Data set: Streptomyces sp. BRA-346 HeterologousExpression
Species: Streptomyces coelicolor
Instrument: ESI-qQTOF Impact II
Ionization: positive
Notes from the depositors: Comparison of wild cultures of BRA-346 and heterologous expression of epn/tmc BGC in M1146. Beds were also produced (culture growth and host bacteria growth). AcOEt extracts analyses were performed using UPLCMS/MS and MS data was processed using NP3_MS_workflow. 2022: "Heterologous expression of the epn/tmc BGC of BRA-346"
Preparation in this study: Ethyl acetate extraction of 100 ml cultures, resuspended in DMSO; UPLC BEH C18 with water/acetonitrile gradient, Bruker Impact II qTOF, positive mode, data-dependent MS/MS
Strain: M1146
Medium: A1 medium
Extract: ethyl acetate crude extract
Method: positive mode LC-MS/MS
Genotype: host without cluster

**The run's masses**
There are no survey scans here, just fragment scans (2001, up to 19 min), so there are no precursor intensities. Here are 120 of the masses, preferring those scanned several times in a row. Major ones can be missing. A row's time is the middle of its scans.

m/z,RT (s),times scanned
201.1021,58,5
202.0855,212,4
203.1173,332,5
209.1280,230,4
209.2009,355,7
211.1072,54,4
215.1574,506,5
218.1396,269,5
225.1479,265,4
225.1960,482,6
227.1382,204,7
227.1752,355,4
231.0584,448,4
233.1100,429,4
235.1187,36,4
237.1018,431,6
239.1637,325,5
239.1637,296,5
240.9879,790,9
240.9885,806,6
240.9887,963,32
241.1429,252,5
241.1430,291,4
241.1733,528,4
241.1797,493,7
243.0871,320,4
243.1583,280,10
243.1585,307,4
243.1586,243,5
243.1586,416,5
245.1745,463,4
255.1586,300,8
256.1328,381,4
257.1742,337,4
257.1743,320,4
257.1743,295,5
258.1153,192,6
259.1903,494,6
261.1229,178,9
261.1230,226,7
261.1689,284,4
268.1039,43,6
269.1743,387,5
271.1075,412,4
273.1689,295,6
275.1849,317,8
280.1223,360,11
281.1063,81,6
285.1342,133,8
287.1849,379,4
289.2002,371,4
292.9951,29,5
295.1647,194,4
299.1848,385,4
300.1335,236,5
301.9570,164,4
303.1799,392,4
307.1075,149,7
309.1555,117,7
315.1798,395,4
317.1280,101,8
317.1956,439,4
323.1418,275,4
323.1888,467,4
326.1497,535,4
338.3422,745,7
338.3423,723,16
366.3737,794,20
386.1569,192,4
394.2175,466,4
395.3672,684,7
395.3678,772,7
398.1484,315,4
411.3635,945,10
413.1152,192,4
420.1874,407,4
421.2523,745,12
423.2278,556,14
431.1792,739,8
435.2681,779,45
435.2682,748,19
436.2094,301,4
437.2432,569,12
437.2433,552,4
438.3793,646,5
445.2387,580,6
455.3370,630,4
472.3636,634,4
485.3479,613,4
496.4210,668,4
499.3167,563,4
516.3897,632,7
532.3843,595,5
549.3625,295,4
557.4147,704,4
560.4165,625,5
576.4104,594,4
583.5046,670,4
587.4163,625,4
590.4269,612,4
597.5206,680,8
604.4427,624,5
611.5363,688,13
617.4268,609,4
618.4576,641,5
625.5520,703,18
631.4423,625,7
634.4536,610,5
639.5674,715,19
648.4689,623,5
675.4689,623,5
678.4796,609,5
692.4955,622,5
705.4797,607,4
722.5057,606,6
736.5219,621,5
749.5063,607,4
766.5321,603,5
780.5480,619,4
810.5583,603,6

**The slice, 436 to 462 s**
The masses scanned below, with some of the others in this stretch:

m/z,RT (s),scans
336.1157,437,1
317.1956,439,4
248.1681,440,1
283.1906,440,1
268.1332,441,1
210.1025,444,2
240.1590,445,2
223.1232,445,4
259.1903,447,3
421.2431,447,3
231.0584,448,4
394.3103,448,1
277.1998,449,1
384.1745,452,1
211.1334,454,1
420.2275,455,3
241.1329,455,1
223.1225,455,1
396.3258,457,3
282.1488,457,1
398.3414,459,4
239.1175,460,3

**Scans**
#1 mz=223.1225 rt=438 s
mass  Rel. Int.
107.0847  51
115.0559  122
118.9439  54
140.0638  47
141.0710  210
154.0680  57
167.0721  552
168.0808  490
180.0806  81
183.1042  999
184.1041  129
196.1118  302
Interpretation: Ion C15H15N2+, likely [M+H]+ of C15H14N2; structure open.
Assigned peaks:
  196.1118 C14H14N+ loss of HCN
  183.1042 C13H13N+•
  180.0806 C13H10N+ loss of C2H5N
  168.0808 C12H10N+ loss of C3H5N
  167.0721 C12H9N+•
  107.0847 C8H11+

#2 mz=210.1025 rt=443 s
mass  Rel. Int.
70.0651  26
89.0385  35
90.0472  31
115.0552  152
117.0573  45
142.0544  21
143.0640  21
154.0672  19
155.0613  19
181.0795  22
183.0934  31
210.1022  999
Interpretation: The ion is C13H12N3+. A better scan would help confirm this.

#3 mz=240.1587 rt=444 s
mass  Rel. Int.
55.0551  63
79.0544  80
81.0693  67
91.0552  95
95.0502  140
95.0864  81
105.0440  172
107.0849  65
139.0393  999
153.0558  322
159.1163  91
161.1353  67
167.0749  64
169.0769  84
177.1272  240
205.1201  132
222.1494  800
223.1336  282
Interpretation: The ion is C13H22NO3+.
Assigned peaks:
  223.1336 C13H19O3+ loss of NH3
  222.1494 C13H20NO2+ loss of H2O
  177.1272 C12H17O+ loss of CH5NO2
  159.1163 C12H15+
  139.0393 C7H7O3+
  107.0849 C8H11+
  95.0864 C7H11+
  81.0693 C6H9+
  79.0544 C6H7+
  55.0551 C4H7+

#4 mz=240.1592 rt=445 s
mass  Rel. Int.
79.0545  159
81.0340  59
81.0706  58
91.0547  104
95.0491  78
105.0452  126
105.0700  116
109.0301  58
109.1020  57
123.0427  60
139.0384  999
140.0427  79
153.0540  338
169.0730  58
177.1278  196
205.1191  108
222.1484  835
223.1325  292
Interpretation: The ion is C13H22NO3+.
Assigned peaks:
  223.1325 C13H19O3+ loss of NH3
  222.1484 C13H20NO2+ loss of H2O
  177.1278 C12H17O+ loss of CH5NO2
  153.0540 C8H9O3+ loss of C5H13N
  139.0384 C7H7O3+
  109.1020 C8H13+
  105.0700 C8H9+
  95.0491 C6H7O+
  91.0547 C7H7+
  81.0706 C6H9+
  81.0340 C5H5O+
  79.0545 C6H7+

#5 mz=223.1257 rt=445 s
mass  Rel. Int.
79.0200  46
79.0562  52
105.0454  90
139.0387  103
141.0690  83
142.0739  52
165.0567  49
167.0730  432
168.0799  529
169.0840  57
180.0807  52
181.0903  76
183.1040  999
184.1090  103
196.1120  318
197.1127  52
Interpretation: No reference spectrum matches. No confident formula. Small ions: 105.0454 C6H5N2+.

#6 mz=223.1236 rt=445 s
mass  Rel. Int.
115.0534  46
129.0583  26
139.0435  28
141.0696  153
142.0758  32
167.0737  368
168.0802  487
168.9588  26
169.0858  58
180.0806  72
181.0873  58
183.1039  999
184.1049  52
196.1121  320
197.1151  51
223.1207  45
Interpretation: Ion C15H15N2+, likely [M+H]+ of C15H14N2; structure open.
Assigned peaks:
  223.1207 C15H15N2+ precursor
  196.1121 C14H14N+ loss of HCN
  183.1039 C13H13N+•
  180.0806 C13H10N+ loss of C2H5N
  168.0802 C12H10N+ loss of C3H5N
  167.0737 C12H9N+•
  141.0696 C11H9+ loss of C4H6N2
  115.0534 C9H7+

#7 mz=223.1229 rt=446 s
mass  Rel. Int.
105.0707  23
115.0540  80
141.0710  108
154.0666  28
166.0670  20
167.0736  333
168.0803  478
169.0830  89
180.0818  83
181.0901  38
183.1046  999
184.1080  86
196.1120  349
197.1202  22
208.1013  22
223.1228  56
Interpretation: Ion C15H15N2+, likely [M+H]+ of C15H14N2; structure open.
Assigned peaks:
  223.1228 C15H15N2+ precursor
  196.1120 C14H14N+ loss of HCN
  183.1046 C13H13N+•
  168.0803 C12H10N+ loss of C3H5N
  167.0736 C12H9N+•
  115.0540 C9H7+

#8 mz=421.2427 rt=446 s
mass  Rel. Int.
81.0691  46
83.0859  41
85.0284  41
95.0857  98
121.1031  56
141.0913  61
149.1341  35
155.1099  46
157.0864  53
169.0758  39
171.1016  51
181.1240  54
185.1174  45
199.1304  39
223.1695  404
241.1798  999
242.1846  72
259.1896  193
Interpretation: Ion C20H37O9+, likely [M+H]+ of C20H36O9; structure open.
Assigned peaks:
  259.1896 C14H27O4+
  241.1798 C14H25O3+
  223.1695 C14H23O2+
  185.1174 C10H17O3+
  171.1016 C9H15O3+
  157.0864 C8H13O3+
  141.0913 C8H13O2+
  95.0857 C7H11+
  85.0284 C4H5O2+
  83.0859 C6H11+
  81.0691 C6H9+

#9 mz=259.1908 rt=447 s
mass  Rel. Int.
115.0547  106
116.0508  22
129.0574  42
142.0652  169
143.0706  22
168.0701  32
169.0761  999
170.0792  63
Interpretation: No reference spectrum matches. No confident formula. Small ions: 142.0652 C10H8N+.

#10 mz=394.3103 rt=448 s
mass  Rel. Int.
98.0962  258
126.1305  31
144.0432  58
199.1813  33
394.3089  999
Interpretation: Tentative composition C27H40NO+.
Assigned peaks:
  394.3089 C27H40NO+ precursor
  98.0962 C6H12N+

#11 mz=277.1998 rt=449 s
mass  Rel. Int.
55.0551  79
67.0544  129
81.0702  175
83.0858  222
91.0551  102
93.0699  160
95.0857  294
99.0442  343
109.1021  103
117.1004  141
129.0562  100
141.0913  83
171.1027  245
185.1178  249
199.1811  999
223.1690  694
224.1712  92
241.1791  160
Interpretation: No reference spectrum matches. No confident formula. Losses from the precursor: 2 H2O to 241.1791, 3 H2O to 223.1690. Small ions: 95.0857 C7H11+, 93.0699 C7H9+, 83.0858 C6H11+, 81.0702 C6H9+, 67.0544 C5H7+.

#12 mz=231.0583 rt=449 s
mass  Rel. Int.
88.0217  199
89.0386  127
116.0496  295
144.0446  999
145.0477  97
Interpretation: [M+H]+ of C12H10N2OS; best candidate, uncertain: 3-(4,5-dihydro-1,3-thiazole-2-carbonyl)-1H-indole, O=C(C1=NCCS1)c1c[nH]c2ccccc12. Class: Indoles and derivatives.
Chance of each structure for C12H10N2OS [M+H]+:
  3-(4,5-dihydro-1,3-thiazole-2-carbonyl)-1H-indole, O=C(C1=NCCS1)c1c[nH]c2ccccc12, p=0.56
  none of these, p=0.44
Assigned peaks:
  144.0446 C9H6NO+ loss of C3H5NS
  116.0496 C8H6N+
  89.0386 C7H5+
  88.0217 C3H6NS+

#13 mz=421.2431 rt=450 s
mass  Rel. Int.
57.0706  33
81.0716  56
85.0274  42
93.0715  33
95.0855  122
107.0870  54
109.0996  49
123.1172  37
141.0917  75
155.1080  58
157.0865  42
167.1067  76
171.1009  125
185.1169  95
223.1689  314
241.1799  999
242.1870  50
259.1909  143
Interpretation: Ion C20H37O9+, likely [M+H]+ of C20H36O9; structure open.
Assigned peaks:
  259.1909 C14H27O4+
  241.1799 C14H25O3+
  223.1689 C14H23O2+
  185.1169 C10H17O3+
  171.1009 C9H15O3+
  167.1067 C10H15O2+
  157.0865 C8H13O3+
  141.0917 C8H13O2+
  95.0855 C7H11+
  85.0274 C4H5O2+

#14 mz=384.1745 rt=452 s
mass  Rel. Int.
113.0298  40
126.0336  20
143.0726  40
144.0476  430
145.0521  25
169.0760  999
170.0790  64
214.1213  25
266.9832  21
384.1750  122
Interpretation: Tentative composition C21H26N3O2S+.
Assigned peaks:
  384.1750 C21H26N3O2S+ precursor
  169.0760 C11H9N2+
  144.0476 C6H10NOS+

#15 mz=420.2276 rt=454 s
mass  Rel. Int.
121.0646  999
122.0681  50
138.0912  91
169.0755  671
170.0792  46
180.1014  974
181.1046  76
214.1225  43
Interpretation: C25H30N3O3+ fits the precursor's mass; [M+H]+ of C25H29N3O3. Structure not assigned.
Assigned peaks:
  214.1225 C14H16NO+
  180.1014 C10H14NO2+
  169.0755 C11H9N2+
  138.0912 C8H12NO+
  121.0646 C8H9O+

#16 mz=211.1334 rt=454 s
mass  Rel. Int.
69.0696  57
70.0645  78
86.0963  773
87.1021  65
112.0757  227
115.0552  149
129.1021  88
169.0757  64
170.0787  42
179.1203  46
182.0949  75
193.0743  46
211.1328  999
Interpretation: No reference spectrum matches. No confident formula. Small ions: 86.0963 C5H12N+, 69.0696 C5H9+.

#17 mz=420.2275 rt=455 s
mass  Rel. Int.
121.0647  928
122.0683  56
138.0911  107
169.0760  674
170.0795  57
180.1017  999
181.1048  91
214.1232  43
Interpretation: Level 4: C25H29N3O3 | [M+H]+.
Assigned peaks:
  214.1232 C14H16NO+
  180.1017 C10H14NO2+
  169.0760 C11H9N2+
  138.0911 C8H12NO+
  121.0647 C8H9O+

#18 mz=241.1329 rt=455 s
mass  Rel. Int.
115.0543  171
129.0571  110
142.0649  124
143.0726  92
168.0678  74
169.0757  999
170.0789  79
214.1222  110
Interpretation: Ion C15H17N2O+, likely [M+H]+ of C15H16N2O; structure open. Class: Indoles and derivatives.
Assigned peaks:
  214.1222 C14H16NO+ loss of HCN
  169.0757 C11H9N2+ loss of C4H8O
  142.0649 C10H8N+ loss of C5H9NO
  129.0571 C9H7N+•
  115.0543 C9H7+

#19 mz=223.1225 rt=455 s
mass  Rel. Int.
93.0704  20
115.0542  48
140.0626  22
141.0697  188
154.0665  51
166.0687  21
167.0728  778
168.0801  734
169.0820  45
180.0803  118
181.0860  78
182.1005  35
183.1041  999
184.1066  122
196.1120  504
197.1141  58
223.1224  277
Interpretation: Ion C15H15N2+, likely [M+H]+ of C15H14N2; structure open.
Assigned peaks:
  223.1224 C15H15N2+ precursor
  196.1120 C14H14N+ loss of HCN
  183.1041 C13H13N+•
  180.0803 C13H10N+ loss of C2H5N
  168.0801 C12H10N+ loss of C3H5N
  167.0728 C12H9N+•
  141.0697 C11H9+ loss of C4H6N2
  115.0542 C9H7+

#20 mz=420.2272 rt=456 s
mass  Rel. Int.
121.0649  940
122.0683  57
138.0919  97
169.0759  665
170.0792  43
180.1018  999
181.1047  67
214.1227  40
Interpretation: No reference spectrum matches. Ranked ion formulas (unconfirmed): C25H30N3O3+, score 0.50. Top candidate: [M+H]+ of C25H29N3O3. Under C25H30N3O3+: fragments: 214.1227 C14H16NO+, 180.1018 C10H14NO2+, 169.0759 C11H9N2+, 138.0919 C8H12NO+, 121.0649 C8H9O+.

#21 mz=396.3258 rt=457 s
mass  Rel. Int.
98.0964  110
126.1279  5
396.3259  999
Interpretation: Ion C27H42NO+, likely [M+H]+ of C27H41NO; structure open.
Chance of each structure for C27H41NO [M+H]+:
  CC1CCC2C(C)C3C(CC4C5CCC6CC=CC(=O)C6(C)C5CCC43C)N2C1, p=0.10
  CC1CCC2C(C)C3=C(CC4C5CCC6CC(=O)CCC6(C)C5CCC34C)N2C1, p=0.09
  CC1CCC(C(C)C2(C)CCC3C2=CCC2C3CC=C3C=C(O)CCC32C)NC1, p=0.07
  none of these, p=0.74
Assigned peaks:
  396.3259 C27H42NO+ precursor
  126.1279 C8H16N+
  98.0964 C6H12N+

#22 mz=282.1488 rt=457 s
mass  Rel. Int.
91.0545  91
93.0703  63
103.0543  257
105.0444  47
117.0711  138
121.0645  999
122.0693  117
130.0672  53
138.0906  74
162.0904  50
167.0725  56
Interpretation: The ion is C18H20NO2+.
Assigned peaks:
  162.0904 C10H12NO+
  138.0906 C8H12NO+
  121.0645 C8H9O+
  103.0543 C8H7+
  93.0703 C7H9+
  91.0545 C7H7+

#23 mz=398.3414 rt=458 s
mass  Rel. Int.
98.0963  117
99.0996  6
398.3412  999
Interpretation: [M+H]+ of C27H43NO; best candidate, uncertain: Solanidine, CC1CCC2C(C)C3C(CC4C5CC=C6CC(O)CCC6(C)C5CCC43C)N2C1. Class: Steroids and steroid derivatives.
Chance of each structure for C27H43NO [M+H]+:
  Solanidine, CC1CCC2C(C)C3C(CC4C5CC=C6CC(O)CCC6(C)C5CCC43C)N2C1, p=0.56
  CC1=C2CC3C(CC=C4CC(O)CCC43C)C2CCC1C(C)C1CCC(C)CN1, p=0.05
  none of these, p=0.39
Assigned peaks:
  398.3412 C27H44NO+ precursor
  98.0963 C6H12N+

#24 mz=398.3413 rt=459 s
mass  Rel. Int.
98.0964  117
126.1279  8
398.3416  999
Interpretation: [M+H]+ of C27H43NO; best candidate, uncertain: Solanidine, CC1CCC2C(C)C3C(CC4C5CC=C6CC(O)CCC6(C)C5CCC43C)N2C1. Class: Steroids and steroid derivatives.
Chance of each structure for C27H43NO [M+H]+:
  Solanidine, CC1CCC2C(C)C3C(CC4C5CC=C6CC(O)CCC6(C)C5CCC43C)N2C1, p=0.56
  CC1=C2CC3C(CC=C4CC(O)CCC43C)C2CCC1C(C)C1CCC(C)CN1, p=0.05
  none of these, p=0.39
Assigned peaks:
  398.3416 C27H44NO+ precursor
  126.1279 C8H16N+
  98.0964 C6H12N+

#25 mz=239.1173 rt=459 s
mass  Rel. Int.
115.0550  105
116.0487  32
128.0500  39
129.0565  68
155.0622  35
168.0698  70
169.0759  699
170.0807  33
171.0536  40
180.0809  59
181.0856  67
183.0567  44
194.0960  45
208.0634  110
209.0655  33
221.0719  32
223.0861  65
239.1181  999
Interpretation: Ion C15H15N2O+, likely [M+H]+ of C15H14N2O; structure open.
Assigned peaks:
  239.1181 C15H15N2O+ precursor
  223.0861 C14H11N2O+ loss of CH4
  194.0960 C14H12N+ loss of CH3NO
  180.0809 C13H10N+ loss of C2H5NO
  169.0759 C11H9N2+ loss of C4H6O
  128.0500 C9H6N+
  116.0487 C8H6N+
  115.0550 C9H7+

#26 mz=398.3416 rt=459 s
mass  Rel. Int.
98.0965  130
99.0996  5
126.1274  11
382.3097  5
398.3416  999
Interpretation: Likely Solanidine, CC1CCC2C(C)C3C(CC4C5CC=C6CC(O)CCC6(C)C5CCC43C)N2C1 (C27H43NO, [M+H]+). Class: Steroids and steroid derivatives.
Chance of each structure for C27H43NO [M+H]+:
  Solanidine, CC1CCC2C(C)C3C(CC4C5CC=C6CC(O)CCC6(C)C5CCC43C)N2C1, p=0.72
  CC1CCC2C(C)C3C(CC4C5CCC6=CC(O)CCC6(C)C5CCC43C)N2C1, p=0.10
  Veralinine, CC1CCC(C(C)C2(C)CCC3C2=CCC2C3CC=C3CC(O)CCC32C)NC1, p=0.05
  none of these, p=0.13
Assigned peaks:
  398.3416 C27H44NO+ precursor
  126.1274 C8H16N+
  98.0965 C6H12N+

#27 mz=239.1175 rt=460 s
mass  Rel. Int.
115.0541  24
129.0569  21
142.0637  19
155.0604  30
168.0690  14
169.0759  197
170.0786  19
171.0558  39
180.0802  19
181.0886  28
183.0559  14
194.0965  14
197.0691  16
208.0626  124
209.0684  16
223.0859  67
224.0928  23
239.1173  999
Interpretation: Ion C15H15N2O+, likely [M+H]+ of C15H14N2O; structure open.
Assigned peaks:
  239.1173 C15H15N2O+ precursor
  223.0859 C14H11N2O+ loss of CH4
  194.0965 C14H12N+ loss of CH3NO
  183.0559 C11H7N2O+ loss of C4H8
  181.0886 C13H11N+•
  180.0802 C13H10N+ loss of C2H5NO
  171.0558 C10H7N2O+ loss of C5H8
  169.0759 C11H9N2+ loss of C4H6O
  155.0604 C10H7N2+ loss of C5H8O
  129.0569 C9H7N+•
  115.0541 C9H7+

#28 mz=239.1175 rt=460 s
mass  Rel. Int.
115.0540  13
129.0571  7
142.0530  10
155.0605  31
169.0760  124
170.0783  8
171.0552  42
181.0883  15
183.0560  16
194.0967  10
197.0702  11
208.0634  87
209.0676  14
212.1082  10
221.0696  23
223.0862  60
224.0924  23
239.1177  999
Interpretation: Ion C15H15N2O+, likely [M+H]+ of C15H14N2O; structure open.
Assigned peaks:
  239.1177 C15H15N2O+ precursor
  223.0862 C14H11N2O+ loss of CH4
  197.0702 C12H9N2O+ loss of C3H6
  194.0967 C14H12N+ loss of CH3NO
  183.0560 C11H7N2O+ loss of C4H8
  181.0883 C13H11N+•
  171.0552 C10H7N2O+ loss of C5H8
  169.0760 C11H9N2+ loss of C4H6O
  155.0605 C10H7N2+ loss of C5H8O
  115.0540 C9H7+

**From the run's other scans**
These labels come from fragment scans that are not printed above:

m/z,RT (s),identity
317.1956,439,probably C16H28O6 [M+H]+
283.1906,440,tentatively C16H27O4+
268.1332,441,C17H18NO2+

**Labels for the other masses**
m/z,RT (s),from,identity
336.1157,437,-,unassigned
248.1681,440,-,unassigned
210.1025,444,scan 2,probably C13H12N3+
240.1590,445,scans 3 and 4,C13H22NO3+
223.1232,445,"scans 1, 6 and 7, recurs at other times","probably C15H14N2 [M+H]+ (perhaps background, or a peak's tail)"
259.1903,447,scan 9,unassigned
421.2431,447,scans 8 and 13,probably C20H36O9 [M+H]+
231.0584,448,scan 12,"tentatively 3-(4,5-dihydro-1,3-thiazole-2-carbonyl)-1H-indole, C12H10N2OS [M+H]+"
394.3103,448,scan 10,tentatively C27H40NO+
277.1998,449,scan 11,unassigned
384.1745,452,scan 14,tentatively C21H26N3O2S+
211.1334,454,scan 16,unassigned
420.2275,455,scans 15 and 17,probably C25H29N3O3 [M+H]+
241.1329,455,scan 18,probably C15H16N2O [M+H]+
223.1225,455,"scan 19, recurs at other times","probably C15H14N2 [M+H]+ (perhaps background, or a peak's tail)"
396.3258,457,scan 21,probably C27H41NO [M+H]+
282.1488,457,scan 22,C18H20NO2+
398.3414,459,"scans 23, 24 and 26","likely Solanidine, C27H43NO [M+H]+"
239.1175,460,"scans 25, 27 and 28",probably C15H14N2O [M+H]+